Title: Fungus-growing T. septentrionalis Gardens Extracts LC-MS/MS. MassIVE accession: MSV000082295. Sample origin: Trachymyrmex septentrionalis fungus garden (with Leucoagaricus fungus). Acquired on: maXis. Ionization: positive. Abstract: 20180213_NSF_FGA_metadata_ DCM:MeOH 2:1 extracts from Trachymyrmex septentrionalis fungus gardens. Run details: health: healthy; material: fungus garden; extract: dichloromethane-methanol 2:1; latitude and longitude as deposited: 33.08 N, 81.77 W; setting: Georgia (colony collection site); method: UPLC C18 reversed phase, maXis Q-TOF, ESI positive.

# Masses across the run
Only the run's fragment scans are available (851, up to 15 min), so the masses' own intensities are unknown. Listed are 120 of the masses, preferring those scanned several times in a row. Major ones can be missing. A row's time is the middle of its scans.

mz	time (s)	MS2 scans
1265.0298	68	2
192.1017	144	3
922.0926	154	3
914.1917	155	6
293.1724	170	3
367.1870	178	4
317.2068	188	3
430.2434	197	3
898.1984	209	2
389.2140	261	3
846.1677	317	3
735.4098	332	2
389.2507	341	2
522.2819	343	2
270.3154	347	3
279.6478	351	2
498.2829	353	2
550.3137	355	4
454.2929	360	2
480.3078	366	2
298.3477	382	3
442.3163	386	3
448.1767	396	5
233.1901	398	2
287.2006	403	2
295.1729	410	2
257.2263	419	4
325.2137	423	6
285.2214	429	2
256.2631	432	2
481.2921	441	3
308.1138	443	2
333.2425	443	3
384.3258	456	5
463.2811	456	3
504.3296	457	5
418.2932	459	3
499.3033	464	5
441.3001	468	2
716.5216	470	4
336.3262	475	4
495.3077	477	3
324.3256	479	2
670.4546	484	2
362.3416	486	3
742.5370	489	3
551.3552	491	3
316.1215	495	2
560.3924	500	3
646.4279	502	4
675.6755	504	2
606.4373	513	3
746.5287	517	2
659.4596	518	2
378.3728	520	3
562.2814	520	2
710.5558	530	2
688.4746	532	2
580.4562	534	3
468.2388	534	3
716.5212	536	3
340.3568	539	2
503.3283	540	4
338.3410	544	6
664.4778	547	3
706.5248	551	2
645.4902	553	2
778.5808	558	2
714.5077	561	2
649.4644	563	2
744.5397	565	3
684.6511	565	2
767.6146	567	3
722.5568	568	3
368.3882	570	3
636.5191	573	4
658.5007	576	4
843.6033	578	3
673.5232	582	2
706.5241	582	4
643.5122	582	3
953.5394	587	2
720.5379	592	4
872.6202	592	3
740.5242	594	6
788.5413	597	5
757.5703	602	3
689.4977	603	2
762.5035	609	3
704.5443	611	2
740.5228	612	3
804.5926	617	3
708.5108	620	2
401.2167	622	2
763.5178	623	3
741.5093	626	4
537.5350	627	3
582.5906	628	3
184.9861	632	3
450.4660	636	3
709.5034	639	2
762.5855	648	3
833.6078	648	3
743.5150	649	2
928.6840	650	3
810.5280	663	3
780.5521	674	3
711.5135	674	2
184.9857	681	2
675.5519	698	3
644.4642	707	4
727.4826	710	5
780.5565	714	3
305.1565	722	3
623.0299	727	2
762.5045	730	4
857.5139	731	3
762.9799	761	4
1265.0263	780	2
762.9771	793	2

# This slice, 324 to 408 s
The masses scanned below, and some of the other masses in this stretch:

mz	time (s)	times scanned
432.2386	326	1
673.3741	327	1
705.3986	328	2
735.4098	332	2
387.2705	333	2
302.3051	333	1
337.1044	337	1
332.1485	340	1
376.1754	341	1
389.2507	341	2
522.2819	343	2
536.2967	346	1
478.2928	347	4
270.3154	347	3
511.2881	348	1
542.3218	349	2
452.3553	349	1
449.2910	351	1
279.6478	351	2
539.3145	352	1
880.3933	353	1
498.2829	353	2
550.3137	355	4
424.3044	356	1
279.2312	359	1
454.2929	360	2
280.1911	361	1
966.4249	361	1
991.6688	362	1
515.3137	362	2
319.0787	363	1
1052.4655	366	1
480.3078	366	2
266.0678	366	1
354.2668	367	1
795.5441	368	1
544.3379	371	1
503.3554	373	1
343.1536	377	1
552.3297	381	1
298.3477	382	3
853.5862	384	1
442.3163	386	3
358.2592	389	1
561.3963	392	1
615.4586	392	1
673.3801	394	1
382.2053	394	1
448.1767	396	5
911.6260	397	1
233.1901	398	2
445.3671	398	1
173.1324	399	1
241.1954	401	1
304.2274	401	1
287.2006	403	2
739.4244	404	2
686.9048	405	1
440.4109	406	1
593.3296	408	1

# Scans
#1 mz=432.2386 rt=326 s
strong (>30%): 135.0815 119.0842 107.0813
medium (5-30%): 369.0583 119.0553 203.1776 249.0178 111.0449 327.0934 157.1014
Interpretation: Best ion formula, uncertain: C25H30N5O2+.

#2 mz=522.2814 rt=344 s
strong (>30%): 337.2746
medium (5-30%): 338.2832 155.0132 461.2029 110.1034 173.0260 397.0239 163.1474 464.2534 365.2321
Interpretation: Likely the lipid LPS 18:2 (C24H44NO9P, [M+H]+).
Peaks:
  163.1474: C12H19+
  337.2746: C21H37O3+
  338.2832: C17H41NO3P+
  365.2321: C21H33O5+

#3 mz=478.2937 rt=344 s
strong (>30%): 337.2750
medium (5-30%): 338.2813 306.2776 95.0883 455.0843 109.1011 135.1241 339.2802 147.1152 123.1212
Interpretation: Fragments are those of a lysophosphatidylethanolamine. Mass fits LPE 18:2, C23H44NO7P, as [M+H]+. The chain is known only by its carbons and double bonds.
Peaks:
  109.1011: C8H13+
  306.2776: C20H36NO+
  337.2750: C21H37O3+
  338.2813: C17H41NO3P+

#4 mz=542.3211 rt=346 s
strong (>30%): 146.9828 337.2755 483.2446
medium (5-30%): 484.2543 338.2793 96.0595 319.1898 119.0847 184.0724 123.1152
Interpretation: Composition C28H49NO7P+; not identified further. A better scan would help confirm this.

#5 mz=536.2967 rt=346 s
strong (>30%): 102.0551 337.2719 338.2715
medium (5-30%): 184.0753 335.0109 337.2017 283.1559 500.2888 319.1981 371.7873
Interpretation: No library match. Candidate ion formulas, none certain: C25H47NO9P+ 0.21. Fragments with one fitting formula: 102.0551 C4H8NO2+.

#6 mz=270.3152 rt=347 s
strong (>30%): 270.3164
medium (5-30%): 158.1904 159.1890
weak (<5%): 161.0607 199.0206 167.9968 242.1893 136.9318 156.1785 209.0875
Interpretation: Composition C18H40N+; not identified further. A better scan would help confirm this.
Peaks:
  158.1904: C10H24N+
  270.3164: C18H40N+ (precursor)

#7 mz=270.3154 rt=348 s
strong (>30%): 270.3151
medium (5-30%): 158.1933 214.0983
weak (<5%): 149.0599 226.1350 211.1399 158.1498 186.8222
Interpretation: Best ion formula, uncertain: C18H40N+.

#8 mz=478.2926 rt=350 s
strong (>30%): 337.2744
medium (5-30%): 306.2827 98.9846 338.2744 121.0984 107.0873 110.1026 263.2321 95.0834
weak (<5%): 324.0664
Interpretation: Fragments are those of a lysophosphatidylethanolamine. Mass fits LPE 18:2, C23H44NO7P, as [M+H]+.
Peaks:
  98.9846: H4O4P+
  337.2744: C21H37O3+

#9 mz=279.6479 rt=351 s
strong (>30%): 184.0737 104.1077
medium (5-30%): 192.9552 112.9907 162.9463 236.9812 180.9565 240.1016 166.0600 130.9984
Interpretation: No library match. Formula: undetermined.

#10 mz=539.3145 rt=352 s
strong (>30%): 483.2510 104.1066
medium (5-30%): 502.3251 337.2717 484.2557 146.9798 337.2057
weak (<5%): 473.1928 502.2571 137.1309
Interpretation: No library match. Formula: undetermined. Losses from the precursor: C4H8 to 483.2510. Fragments with one fitting formula: 104.1066 C5H14NO+. Possible markers: 104.1066 (choline).

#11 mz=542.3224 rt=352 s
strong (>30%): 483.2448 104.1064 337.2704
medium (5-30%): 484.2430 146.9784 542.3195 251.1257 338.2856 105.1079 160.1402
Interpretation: Composition C28H49NO7P+; not identified further.

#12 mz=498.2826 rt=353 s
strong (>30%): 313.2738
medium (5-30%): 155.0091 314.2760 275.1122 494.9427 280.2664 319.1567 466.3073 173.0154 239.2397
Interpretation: Best ion formula, uncertain: C22H45NO9P+. Class: Glycerophospholipids.
Peaks:
  313.2738: C19H37O3+

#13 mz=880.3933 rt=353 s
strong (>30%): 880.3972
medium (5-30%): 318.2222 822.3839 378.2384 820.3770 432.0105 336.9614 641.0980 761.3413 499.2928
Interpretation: Best ion formula, uncertain: C40H63O21+. What was isolated is the M+1 isotope of that ion.

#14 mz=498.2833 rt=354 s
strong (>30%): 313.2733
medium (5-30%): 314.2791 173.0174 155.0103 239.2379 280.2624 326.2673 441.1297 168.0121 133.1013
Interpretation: Likely the lipid LPS 16:0 (C22H44NO9P, [M+H]+).
Peaks:
  133.1013: C10H13+
  155.0103: C3H8O5P+
  239.2379: C16H31O+
  280.2624: C18H34NO+
  313.2733: C19H37O3+
  326.2673: C19H36NO3+

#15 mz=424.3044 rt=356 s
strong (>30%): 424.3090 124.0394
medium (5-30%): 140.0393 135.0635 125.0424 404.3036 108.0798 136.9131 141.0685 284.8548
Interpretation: Best ion formula, uncertain: C24H42NO5+. A better scan would help confirm this.

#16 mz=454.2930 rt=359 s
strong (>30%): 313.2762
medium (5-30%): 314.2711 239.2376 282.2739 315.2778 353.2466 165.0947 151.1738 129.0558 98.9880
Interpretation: Lipid: LPE 16:0 (C21H44NO7P, [M+H]+). The spectrum gives chain length, not branching or attachment site.
Peaks:
  129.0558: C6H9O3+
  239.2376: C16H31O+
  313.2762: C19H37O3+
  314.2711: C18H36NO3+
  353.2466: C17H38O5P+

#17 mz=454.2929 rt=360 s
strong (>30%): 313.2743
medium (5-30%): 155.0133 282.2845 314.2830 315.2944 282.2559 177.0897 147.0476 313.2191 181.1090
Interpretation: lysophosphatidylethanolamine; LPE 16:0; C21H44NO7P; [M+H]+.
Peaks:
  313.2743: C19H37O3+

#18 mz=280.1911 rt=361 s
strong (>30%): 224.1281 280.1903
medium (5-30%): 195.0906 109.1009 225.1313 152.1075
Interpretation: Likely formula C16H25NO3 ([M+H]+, ion C16H26NO3+).
Peaks:
  109.1009: C8H13+
  152.1075: C9H14NO+
  195.0906: C10H13NO3+•
  224.1281: C12H18NO3+
  280.1903: C16H26NO3+ (precursor)

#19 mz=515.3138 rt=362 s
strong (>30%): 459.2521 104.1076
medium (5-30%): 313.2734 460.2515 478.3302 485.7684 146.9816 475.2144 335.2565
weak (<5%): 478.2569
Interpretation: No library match. Formula: undetermined. Losses from the precursor: C4H8 to 459.2521. Fragments with one fitting formula: 104.1076 C5H14NO+. Possible markers: 104.1076 (choline).

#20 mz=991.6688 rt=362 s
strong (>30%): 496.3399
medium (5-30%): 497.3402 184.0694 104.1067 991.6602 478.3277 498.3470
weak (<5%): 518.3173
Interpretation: Composition C48H101N2O14P2+; not identified further. Class: Glycerophospholipids.
Peaks:
  104.1067: C5H14NO+
  478.3277: C24H49NO6P+

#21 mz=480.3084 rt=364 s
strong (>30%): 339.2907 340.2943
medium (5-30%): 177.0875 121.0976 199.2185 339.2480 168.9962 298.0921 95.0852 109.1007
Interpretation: [M+H]+ of LPE 18:1, C23H46NO7P (rule-based lipid annotation).
Peaks:
  95.0852: C7H11+
  109.1007: C8H13+
  339.2907: C21H39O3+

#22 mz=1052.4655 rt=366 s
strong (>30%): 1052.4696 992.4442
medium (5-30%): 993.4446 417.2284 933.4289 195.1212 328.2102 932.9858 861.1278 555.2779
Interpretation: Best ion formula, uncertain: C48H75O25+. What was isolated is the M+1 isotope of that ion.

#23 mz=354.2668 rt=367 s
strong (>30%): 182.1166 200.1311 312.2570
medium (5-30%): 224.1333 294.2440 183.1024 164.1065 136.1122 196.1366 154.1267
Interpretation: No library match. Formula: undetermined. Losses from the precursor: C2H2O to 312.2570. Fragments with one fitting formula: 136.1122 C9H14N+.

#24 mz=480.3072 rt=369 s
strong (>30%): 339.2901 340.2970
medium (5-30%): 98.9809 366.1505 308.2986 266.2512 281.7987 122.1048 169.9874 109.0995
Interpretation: [M+H]+ of LPE 18:1, C23H46NO7P (rule-based lipid annotation).
Peaks:
  339.2901: C21H39O3+

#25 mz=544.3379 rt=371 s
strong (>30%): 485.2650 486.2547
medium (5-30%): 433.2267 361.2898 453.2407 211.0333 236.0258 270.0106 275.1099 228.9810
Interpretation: Best ion formula, uncertain: C26H52NNaO7P+.

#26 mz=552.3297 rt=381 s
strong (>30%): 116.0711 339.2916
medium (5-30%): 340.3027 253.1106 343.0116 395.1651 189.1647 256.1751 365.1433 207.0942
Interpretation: Likely formula C26H50NO9P ([M+H]+, ion C26H51NO9P+). Class: Glycerophospholipids.
Peaks:
  116.0711: C5H10NO2+
  189.1647: C14H21+
  253.1106: C16H15NO2+•
  339.2916: C21H39O3+
  340.3027: C24H38N+
Chance of each structure for C26H50NO9P [M+H]+:
  CCCCCCCCC=CCCCCCCCC(=O)OC(CO)COP(=O)(O)OCCNC(=O)OCC (in silico): 0.14
  other: 0.86

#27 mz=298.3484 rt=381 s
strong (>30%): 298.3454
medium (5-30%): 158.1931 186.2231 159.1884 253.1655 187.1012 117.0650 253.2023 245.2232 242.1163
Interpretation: Composition C20H44N+; not identified further. A better scan would help confirm this.

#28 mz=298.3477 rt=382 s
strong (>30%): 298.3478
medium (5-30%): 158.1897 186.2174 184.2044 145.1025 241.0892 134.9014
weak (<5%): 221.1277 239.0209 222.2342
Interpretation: Best ion formula, uncertain: C20H44N+.

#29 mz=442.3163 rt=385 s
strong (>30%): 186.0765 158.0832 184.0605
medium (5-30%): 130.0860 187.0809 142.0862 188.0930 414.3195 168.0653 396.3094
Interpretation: Best ion formula, uncertain: C24H44NO6+.
Peaks:
  130.0860: C6H12NO2+
  142.0862: C7H12NO2+
  168.0653: C8H10NO3+
  184.0605: C8H10NO4+
  186.0765: C8H12NO4+
  188.0930: C8H14NO4+
  396.3094: C23H42NO4+
  414.3195: C23H44NO5+

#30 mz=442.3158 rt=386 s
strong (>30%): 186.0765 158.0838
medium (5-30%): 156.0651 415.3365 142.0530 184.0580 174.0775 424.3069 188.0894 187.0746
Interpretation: Best ion formula, uncertain: C24H44NO6+.
Peaks:
  156.0651: C7H10NO3+
  174.0775: C7H12NO4+
  186.0765: C8H12NO4+
  187.0746: C12H11O2+
  424.3069: C24H42NO5+

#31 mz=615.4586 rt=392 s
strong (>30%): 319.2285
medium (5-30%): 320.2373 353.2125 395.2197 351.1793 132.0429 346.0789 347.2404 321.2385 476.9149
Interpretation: Best ion formula, uncertain: C36H64NaO6+.
Peaks:
  319.2285: C20H31O3+
  320.2373: C20H32O3+•
  347.2404: C18H35O6+

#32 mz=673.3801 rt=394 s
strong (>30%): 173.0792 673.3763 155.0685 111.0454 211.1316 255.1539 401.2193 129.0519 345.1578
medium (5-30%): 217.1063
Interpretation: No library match. Formula: undetermined. Fragments with one fitting formula: 111.0454 C6H7O2+.

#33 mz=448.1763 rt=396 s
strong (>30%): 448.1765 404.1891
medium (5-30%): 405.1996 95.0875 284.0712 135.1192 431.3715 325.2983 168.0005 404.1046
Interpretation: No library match. Formula: undetermined. Losses from the precursor: CO2 to 404.1891.

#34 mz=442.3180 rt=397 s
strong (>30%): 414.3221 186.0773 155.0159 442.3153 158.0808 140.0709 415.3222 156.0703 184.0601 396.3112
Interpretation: Best ion formula, uncertain: C24H44NO6+. A better scan would help confirm this.

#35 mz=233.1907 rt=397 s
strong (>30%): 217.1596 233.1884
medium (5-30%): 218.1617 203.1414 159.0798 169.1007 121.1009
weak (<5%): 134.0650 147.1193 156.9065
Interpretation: Likely formula C16H24O ([M+H]+, ion C16H25O+). A better scan would help confirm this.
Peaks:
  121.1009: C9H13+
  217.1596: C15H21O+
  233.1884: C16H25O+ (precursor)

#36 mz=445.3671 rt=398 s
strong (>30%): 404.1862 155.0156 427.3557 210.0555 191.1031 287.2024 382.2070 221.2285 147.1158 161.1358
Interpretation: Best ion formula, uncertain: C29H49O3+. Some main peaks are unassigned, so the spectrum may be mixed.

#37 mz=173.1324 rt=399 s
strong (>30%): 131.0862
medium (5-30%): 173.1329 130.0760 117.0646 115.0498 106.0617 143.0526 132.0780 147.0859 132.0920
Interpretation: Composition C13H17+; not identified further.
Peaks:
  131.0862: C10H11+
  173.1329: C13H17+ (precursor)

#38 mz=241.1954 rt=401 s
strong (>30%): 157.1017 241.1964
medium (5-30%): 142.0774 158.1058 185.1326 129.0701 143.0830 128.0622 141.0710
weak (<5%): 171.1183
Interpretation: Composition C18H25+; not identified further.
Peaks:
  129.0701: C10H9+
  141.0710: C11H9+
  142.0774: C11H10+•
  157.1017: C12H13+
  171.1183: C13H15+
  185.1326: C14H17+
  241.1964: C18H25+ (precursor)

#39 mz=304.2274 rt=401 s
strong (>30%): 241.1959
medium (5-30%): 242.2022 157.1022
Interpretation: Composition C19H30NO2+; not identified further.
Peaks:
  157.1022: C12H13+
  241.1959: C18H25+

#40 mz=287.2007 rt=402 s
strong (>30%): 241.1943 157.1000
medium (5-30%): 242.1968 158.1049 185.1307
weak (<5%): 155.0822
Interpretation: Composition C19H27O2+; not identified further. Another ion of the same compound would help confirm this.
Peaks:
  157.1000: C12H13+
  241.1943: C18H25+

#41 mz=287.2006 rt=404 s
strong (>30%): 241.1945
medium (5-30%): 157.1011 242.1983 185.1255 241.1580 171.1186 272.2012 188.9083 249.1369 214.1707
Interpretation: Composition C19H27O2+; not identified further. Another ion of the same compound would help confirm this.
Peaks:
  157.1011: C12H13+
  241.1580: C17H21O+
  241.1945: C18H25+

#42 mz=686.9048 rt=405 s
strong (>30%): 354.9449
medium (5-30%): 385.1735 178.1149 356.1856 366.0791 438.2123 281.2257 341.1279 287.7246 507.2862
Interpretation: Likely inorganic or metal-containing ion. A better scan would help confirm this.

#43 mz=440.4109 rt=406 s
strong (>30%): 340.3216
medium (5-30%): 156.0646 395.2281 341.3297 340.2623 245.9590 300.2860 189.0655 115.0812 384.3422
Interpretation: Composition C27H54NO3+; not identified further. A better scan would help confirm this. Some main peaks are unassigned, so the spectrum may be mixed.

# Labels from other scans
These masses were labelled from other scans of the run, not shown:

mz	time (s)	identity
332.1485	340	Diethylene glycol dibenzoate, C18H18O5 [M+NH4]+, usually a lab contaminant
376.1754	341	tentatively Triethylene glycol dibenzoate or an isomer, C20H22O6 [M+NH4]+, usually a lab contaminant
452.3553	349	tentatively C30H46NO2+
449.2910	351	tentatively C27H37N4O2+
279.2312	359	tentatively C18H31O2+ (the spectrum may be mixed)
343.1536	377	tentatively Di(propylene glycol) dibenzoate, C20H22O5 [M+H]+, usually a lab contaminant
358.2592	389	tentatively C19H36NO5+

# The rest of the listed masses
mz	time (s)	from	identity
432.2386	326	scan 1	tentatively C25H30N5O2+
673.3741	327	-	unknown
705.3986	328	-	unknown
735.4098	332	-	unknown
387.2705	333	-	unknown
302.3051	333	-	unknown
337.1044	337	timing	probably [M+Na]+ of the molecule that gives 332.1485 (Diethylene glycol dibenzoate), usually a lab contaminant
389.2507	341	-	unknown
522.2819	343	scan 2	likely LPS 18:2, C24H44NO9P [M+H]+
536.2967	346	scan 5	unknown
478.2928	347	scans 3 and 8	LPE 18:2, C23H44NO7P [M+H]+
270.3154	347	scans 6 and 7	probably C18H40N+
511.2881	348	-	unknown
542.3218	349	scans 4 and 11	probably C28H49NO7P+
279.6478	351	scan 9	unknown
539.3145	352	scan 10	unknown
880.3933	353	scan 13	perhaps an isotope peak of C40H63O21+
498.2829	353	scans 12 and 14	likely LPS 16:0, C22H44NO9P [M+H]+
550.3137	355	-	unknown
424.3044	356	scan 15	tentatively C24H42NO5+
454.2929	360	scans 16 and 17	LPE 16:0, C21H44NO7P [M+H]+
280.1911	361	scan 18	probably C16H25NO3 [M+H]+
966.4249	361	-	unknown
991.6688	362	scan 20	C48H101N2O14P2+
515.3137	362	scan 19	unknown
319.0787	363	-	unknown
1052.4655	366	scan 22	perhaps an isotope peak of C48H75O25+
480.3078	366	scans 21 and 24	LPE 18:1, C23H46NO7P [M+H]+
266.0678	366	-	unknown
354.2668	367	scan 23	unknown
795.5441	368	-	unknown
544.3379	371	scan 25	tentatively C26H52NNaO7P+
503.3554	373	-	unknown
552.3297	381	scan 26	probably C26H50NO9P [M+H]+
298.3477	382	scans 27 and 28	probably C20H44N+
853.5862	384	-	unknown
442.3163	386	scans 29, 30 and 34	tentatively C24H44NO6+
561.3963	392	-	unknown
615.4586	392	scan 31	tentatively C36H64NaO6+
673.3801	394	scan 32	unknown
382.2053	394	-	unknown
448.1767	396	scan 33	unknown
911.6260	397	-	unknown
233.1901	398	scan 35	probably C16H24O [M+H]+
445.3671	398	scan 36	tentatively C29H49O3+ (the spectrum may be mixed)
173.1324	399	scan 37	C13H17+
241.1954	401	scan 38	C18H25+
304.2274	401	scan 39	C19H30NO2+
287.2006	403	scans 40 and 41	probably C19H27O2+
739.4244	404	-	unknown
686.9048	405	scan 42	probably an inorganic or metal-containing ion
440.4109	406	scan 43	probably C27H54NO3+ (the spectrum may be mixed)
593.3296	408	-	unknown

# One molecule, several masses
- At 340 s, 2 masses probably come from one molecule, Diethylene glycol dibenzoate (C18H18O5), usually a lab contaminant: 332.1485 [M+NH4]+ and 337.1044 [M+Na]+.